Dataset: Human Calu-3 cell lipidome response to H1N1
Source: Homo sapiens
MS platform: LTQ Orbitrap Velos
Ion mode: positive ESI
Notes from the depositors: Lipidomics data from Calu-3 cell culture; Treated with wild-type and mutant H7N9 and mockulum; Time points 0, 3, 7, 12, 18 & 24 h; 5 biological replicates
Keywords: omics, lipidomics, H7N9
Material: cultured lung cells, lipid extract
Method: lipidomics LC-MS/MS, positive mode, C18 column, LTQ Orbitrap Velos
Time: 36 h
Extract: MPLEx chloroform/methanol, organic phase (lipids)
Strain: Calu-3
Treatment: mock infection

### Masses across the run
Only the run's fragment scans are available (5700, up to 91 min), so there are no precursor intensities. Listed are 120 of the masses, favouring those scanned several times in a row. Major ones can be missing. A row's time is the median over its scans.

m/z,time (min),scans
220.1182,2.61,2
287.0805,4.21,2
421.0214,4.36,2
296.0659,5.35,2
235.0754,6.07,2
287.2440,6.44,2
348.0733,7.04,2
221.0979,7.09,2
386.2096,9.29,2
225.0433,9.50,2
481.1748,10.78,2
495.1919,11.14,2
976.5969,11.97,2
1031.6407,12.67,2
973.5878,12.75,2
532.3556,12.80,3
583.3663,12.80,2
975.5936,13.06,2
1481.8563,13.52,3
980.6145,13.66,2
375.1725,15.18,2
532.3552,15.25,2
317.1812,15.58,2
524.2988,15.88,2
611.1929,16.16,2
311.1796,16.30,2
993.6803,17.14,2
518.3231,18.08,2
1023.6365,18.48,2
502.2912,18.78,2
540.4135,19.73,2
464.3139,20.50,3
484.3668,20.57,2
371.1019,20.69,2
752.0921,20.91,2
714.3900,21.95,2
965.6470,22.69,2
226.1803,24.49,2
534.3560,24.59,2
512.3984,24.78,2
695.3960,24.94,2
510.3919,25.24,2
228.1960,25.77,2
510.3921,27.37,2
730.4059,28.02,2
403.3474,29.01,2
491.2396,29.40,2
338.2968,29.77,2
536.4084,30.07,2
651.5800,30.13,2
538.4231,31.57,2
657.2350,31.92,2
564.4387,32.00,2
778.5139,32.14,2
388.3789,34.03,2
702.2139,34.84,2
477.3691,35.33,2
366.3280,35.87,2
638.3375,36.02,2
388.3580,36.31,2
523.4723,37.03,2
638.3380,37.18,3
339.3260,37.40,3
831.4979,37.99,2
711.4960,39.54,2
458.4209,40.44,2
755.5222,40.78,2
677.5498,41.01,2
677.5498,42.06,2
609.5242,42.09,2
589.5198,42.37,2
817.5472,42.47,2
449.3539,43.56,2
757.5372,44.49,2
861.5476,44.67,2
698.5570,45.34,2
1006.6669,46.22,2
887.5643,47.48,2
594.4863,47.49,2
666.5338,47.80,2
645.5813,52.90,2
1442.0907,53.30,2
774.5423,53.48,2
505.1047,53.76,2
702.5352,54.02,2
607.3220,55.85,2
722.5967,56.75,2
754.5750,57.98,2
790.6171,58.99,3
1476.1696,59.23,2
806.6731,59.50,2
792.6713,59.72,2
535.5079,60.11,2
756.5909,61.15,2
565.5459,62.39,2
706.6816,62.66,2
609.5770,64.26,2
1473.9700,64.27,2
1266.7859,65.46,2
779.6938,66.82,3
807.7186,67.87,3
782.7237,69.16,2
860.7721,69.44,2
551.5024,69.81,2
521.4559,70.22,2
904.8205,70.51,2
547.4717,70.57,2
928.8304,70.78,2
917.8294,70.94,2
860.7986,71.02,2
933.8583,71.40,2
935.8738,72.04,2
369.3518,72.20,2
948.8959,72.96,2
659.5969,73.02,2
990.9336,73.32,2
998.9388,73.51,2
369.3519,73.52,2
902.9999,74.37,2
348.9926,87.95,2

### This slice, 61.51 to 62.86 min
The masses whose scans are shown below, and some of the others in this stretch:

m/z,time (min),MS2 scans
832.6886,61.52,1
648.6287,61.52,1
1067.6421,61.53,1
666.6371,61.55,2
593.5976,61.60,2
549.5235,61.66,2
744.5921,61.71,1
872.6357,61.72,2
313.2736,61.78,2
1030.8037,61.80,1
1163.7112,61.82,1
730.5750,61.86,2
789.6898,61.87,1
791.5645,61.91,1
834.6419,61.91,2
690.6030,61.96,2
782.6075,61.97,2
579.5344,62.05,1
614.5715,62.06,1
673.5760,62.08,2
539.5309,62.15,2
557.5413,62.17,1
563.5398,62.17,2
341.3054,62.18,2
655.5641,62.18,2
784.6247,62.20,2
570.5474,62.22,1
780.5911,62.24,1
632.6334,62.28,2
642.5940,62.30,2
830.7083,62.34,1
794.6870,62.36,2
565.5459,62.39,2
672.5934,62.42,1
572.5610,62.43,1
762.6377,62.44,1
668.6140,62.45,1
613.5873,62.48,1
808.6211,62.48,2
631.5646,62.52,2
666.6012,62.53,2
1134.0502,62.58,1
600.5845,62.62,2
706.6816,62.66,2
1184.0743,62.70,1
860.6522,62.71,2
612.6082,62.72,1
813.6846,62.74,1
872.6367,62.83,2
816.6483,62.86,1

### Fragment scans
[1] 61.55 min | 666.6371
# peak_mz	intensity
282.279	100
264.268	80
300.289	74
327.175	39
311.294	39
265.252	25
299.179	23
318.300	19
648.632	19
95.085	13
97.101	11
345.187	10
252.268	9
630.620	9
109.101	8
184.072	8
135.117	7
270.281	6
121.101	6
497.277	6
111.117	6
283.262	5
C42H83NO4, [M+H]+: Cer 42:1;O3 or an isomer (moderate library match).
Annotated peaks: 95.085 = C7H11+; 97.101 = C7H13+; 109.101 = C8H13+; 111.117 = C8H15+; 121.101 = C9H13+; 135.117 = C10H15+; 252.268 = C17H34N+; 264.268 = C18H34N+; 265.252 = C18H33O+; 282.279 = C18H36NO+; 300.289 = C18H38NO2+; 318.300 = C18H40NO3+; 630.620 = C42H80NO2+ (2 H2O lost); 648.632 = C42H82NO3+ (H2O lost)

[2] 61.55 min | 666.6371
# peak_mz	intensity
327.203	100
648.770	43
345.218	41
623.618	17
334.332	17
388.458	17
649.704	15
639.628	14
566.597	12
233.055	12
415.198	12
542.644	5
Composition C42H84NO4+; not identified further. This scan alone may not settle the call.

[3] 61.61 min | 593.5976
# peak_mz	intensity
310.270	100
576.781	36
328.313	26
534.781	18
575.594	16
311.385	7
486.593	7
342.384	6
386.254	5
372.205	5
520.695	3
Composition C38H77N2O2+; not identified further. This scan alone may not settle the call. Much of the strong signal is not assigned to this ion.

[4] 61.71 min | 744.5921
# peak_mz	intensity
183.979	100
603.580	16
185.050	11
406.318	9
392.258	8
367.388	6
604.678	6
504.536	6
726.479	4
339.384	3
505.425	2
Ion formula probably C42H83NO7P+.

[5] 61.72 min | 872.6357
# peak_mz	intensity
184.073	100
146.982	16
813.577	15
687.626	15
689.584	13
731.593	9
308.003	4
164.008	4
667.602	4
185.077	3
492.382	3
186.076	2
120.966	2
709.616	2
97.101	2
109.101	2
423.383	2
Ion C48H91NO10P+, likely [M+H]+ of C48H90NO10P; structure open. Likely class: Glycerophospholipids.
Annotated peaks: 184.073 = C5H15NO4P+; 667.602 = C45H79O3+; 687.626 = C45H83O4+ (C3H8NO6P lost); 731.593 = C42H84O7P+ (C6H7NO3 lost)

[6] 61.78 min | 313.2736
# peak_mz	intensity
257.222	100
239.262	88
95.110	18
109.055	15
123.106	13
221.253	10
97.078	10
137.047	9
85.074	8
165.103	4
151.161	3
Composition C19H37O3+; not identified further. This scan alone may not settle the call. Much of the strong signal is not assigned to this ion.

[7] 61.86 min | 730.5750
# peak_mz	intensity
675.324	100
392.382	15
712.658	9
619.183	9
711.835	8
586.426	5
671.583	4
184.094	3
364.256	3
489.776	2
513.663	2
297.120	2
Composition C41H81NO7P+; not identified further. This scan alone may not settle the call. Much of the strong signal is not assigned to this ion.

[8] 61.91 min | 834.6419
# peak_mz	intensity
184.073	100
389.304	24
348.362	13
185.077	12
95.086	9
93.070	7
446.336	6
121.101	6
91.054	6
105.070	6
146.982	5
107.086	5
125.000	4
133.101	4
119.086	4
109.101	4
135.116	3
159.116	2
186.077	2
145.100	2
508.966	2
Composition C49H89NO7P+; not identified further. Likely class: Glycerophospholipids.
Annotated peaks: 91.054 = C7H7+; 93.070 = C7H9+; 95.086 = C7H11+; 105.070 = C8H9+; 107.086 = C8H11+; 121.101 = C9H13+; 184.073 = C5H15NO4P+; 348.362 = C24H46N+; 389.304 = C25H41O3+

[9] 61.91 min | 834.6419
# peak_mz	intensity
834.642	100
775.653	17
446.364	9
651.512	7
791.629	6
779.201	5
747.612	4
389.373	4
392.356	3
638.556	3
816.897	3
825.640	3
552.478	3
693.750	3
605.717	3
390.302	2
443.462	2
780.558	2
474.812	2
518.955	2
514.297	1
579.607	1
Composition C49H89NO7P+; not identified further. This scan alone may not settle the call.

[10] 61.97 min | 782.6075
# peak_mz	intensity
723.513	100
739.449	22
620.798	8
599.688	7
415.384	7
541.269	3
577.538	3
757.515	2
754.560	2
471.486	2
Ion formula probably C45H85NO7P+. This scan alone may not settle the call.

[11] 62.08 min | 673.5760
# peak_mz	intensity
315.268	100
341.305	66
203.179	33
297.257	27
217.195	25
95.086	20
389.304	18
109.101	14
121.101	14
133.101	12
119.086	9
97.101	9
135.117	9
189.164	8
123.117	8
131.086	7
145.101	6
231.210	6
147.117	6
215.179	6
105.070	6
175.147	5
Ion C43H77O5+, likely [M+H]+ of C43H76O5; structure open. Likely class: Glycerolipids.
Annotated peaks: 95.086 = C7H11+; 97.101 = C7H13+; 105.070 = C8H9+; 109.101 = C8H13+; 119.086 = C9H11+; 121.101 = C9H13+; 123.117 = C9H15+; 131.086 = C10H11+; 133.101 = C10H13+; 135.117 = C10H15+; 145.101 = C11H13+; 147.117 = C11H15+; 175.147 = C13H19+; 189.164 = C14H21+; 203.179 = C15H23+; 215.179 = C16H23+; 217.195 = C16H25+; 231.210 = C17H27+; 297.257 = C22H33+; 315.268 = C22H35O+; 341.305 = C21H41O3+; 389.304 = C25H41O3+

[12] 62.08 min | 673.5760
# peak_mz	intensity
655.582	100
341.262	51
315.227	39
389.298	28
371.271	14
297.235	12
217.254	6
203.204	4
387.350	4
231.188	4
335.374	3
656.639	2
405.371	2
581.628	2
Composition C43H77O5+; not identified further. This scan alone may not settle the call. Much of the strong signal is not assigned to this ion.

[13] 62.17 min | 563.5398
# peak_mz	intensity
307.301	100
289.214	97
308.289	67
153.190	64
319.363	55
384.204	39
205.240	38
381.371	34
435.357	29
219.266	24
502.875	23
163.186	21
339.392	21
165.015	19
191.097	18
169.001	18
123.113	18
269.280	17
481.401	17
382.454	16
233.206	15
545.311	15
Ion formula probably C37H71O3+.

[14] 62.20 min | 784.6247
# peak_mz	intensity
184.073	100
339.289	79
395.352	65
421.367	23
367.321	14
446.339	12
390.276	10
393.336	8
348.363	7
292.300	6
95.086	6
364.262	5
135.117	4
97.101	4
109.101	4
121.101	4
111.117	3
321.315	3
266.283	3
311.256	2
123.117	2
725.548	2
[M+H]+ of PE O-40:3, C45H86NO7P.
Annotated peaks: 95.086 = C7H11+; 97.101 = C7H13+; 109.101 = C8H13+; 135.117 = C10H15+; 184.073 = C5H15NO4P+; 292.300 = C20H38N+; 339.289 = C21H39O3+; 348.363 = C24H46N+; 367.321 = C23H43O3+; 390.276 = C20H41NO4P+; 393.336 = C25H45O3+; 395.352 = C25H47O3+; 421.367 = C27H49O3+; 446.339 = C24H49NO4P+

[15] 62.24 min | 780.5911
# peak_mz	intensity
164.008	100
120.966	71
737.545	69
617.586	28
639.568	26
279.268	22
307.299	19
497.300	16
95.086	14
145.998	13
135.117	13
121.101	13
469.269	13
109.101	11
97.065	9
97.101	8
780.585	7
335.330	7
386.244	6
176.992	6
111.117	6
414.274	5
Small ions: 135.117 C10H15+, 121.101 C9H13+, 111.117 C8H15+, 109.101 C8H13+, 97.101 C7H13+, 97.065 C6H9O+, 95.086 C7H11+.

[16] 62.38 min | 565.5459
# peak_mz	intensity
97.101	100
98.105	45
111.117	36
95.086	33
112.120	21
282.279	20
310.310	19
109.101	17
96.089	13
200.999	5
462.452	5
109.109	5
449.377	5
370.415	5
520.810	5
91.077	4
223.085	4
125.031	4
Small ions: 111.117 C8H15+, 109.101 C8H13+, 97.101 C7H13+, 95.086 C7H11+.

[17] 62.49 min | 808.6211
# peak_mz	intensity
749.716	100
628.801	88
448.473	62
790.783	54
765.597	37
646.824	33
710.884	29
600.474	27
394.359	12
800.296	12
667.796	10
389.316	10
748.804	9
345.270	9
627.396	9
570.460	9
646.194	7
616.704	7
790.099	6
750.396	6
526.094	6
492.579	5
Composition C47H87NO7P+; not identified further. This scan alone may not settle the call. Much of the strong signal is not assigned to this ion.

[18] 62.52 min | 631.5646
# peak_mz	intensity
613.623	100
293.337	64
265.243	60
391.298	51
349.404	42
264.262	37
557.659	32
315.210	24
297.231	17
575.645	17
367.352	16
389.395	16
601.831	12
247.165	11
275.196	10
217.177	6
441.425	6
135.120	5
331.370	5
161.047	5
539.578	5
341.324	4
Composition C41H75O4+; not identified further. This scan alone may not settle the call.

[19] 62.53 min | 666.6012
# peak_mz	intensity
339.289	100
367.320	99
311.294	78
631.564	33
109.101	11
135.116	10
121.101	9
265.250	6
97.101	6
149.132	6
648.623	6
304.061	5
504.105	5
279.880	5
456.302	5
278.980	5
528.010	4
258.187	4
diacylglycerol; DG 18:1_20:1; C41H76O5; [M+NH4]+. Double-bond positions are not determined.
Annotated peaks: 97.101 = C7H13+; 109.101 = C8H13+; 121.101 = C9H13+; 135.116 = C10H15+; 149.132 = C11H17+; 311.294 = C20H39O2+; 339.289 = C21H39O3+; 367.320 = C23H43O3+; 631.564 = C41H75O4+ (H2O + NH3 lost)

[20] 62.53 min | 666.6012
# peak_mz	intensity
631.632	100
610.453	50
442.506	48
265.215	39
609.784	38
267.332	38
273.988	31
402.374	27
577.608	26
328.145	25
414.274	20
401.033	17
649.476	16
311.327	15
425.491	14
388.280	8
Ion formula probably C41H80NO5+. This scan alone may not settle the call. Much of the strong signal is not assigned to this ion.

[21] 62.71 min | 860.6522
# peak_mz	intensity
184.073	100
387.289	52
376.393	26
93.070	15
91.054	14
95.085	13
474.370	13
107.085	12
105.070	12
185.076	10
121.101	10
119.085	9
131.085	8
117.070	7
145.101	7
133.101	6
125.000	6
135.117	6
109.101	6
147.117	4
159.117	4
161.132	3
Composition C51H91NO7P+; not identified further. Likely class: Glycerophospholipids.
Annotated peaks: 91.054 = C7H7+; 93.070 = C7H9+; 95.085 = C7H11+; 105.070 = C8H9+; 107.085 = C8H11+; 109.101 = C8H13+; 117.070 = C9H9+; 119.085 = C9H11+; 121.101 = C9H13+; 125.000 = C2H6O4P+; 131.085 = C10H11+; 133.101 = C10H13+; 135.117 = C10H15+; 145.101 = C11H13+; 147.117 = C11H15+; 184.073 = C5H15NO4P+; 376.393 = C26H50N+; 387.289 = C25H39O3+; 474.370 = C26H53NO4P+

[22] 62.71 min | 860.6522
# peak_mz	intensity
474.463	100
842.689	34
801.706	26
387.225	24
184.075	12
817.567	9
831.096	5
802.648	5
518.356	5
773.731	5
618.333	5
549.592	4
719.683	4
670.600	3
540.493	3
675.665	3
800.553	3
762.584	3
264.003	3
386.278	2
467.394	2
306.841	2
Composition C51H91NO7P+; not identified further. This scan alone may not settle the call.

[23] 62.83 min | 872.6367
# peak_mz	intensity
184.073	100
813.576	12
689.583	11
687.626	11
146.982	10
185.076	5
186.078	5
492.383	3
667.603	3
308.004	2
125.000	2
Ion C48H91NO10P+, likely [M+H]+ of C48H90NO10P; structure open. Likely class: Glycerophospholipids.
Annotated peaks: 184.073 = C5H15NO4P+; 687.626 = C45H83O4+ (C3H8NO6P lost)

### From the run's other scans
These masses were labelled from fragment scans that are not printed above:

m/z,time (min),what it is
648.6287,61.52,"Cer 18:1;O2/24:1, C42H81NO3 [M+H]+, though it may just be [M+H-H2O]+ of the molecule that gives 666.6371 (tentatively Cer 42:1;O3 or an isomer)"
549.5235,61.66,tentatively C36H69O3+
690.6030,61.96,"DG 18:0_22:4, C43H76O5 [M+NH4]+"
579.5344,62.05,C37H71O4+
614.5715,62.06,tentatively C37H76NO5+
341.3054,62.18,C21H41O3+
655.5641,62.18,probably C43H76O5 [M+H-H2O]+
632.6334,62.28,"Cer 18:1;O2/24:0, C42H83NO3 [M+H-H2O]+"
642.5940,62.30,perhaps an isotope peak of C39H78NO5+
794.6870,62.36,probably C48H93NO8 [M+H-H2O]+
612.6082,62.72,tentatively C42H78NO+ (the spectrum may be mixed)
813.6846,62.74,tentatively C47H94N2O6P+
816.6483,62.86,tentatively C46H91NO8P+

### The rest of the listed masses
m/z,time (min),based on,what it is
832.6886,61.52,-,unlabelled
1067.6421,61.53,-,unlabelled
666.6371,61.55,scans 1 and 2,"tentatively Cer 42:1;O3 or an isomer, C42H83NO4 [M+H]+"
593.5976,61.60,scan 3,probably C38H77N2O2+ (the spectrum may be mixed)
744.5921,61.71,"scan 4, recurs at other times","tentatively C42H83NO7P+ (perhaps background, or a peak's tail)"
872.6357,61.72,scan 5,probably C48H90NO10P [M+H]+
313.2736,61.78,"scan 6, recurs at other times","probably C19H37O3+ (the spectrum may be mixed) (perhaps background, or a peak's tail)"
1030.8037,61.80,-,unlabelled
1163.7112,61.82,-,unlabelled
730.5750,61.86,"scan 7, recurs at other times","probably C41H81NO7P+ (the spectrum may be mixed) (perhaps background, or a peak's tail)"
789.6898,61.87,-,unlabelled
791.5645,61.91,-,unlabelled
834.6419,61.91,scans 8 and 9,C49H89NO7P+
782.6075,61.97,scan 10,tentatively C45H85NO7P+
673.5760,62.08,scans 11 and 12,probably C43H76O5 [M+H]+
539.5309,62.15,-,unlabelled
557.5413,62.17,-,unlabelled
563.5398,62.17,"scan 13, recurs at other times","tentatively C37H71O3+ (perhaps background, or a peak's tail)"
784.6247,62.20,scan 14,"PE O-40:3, C45H86NO7P [M+H]+"
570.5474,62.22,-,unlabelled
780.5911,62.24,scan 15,unlabelled
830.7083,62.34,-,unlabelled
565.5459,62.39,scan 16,unlabelled
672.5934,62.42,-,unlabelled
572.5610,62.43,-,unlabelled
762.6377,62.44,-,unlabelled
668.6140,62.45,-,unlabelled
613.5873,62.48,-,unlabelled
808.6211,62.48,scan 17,probably C47H87NO7P+ (the spectrum may be mixed)
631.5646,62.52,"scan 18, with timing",probably [M+H-H2O]+ of the molecule that gives 666.6012 (DG 18:1_20:1)
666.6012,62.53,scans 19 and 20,"DG 18:1_20:1, C41H76O5 [M+NH4]+"
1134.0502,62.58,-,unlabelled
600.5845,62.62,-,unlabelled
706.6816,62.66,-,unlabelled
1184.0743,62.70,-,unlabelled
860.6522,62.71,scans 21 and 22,C51H91NO7P+
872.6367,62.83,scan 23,probably C48H90NO10P [M+H]+

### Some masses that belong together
- At 62.53 min, 2 masses probably come from one molecule, DG 18:1_20:1 (C41H76O5): 666.6012 [M+NH4]+ and 631.5646 [M+H-H2O]+.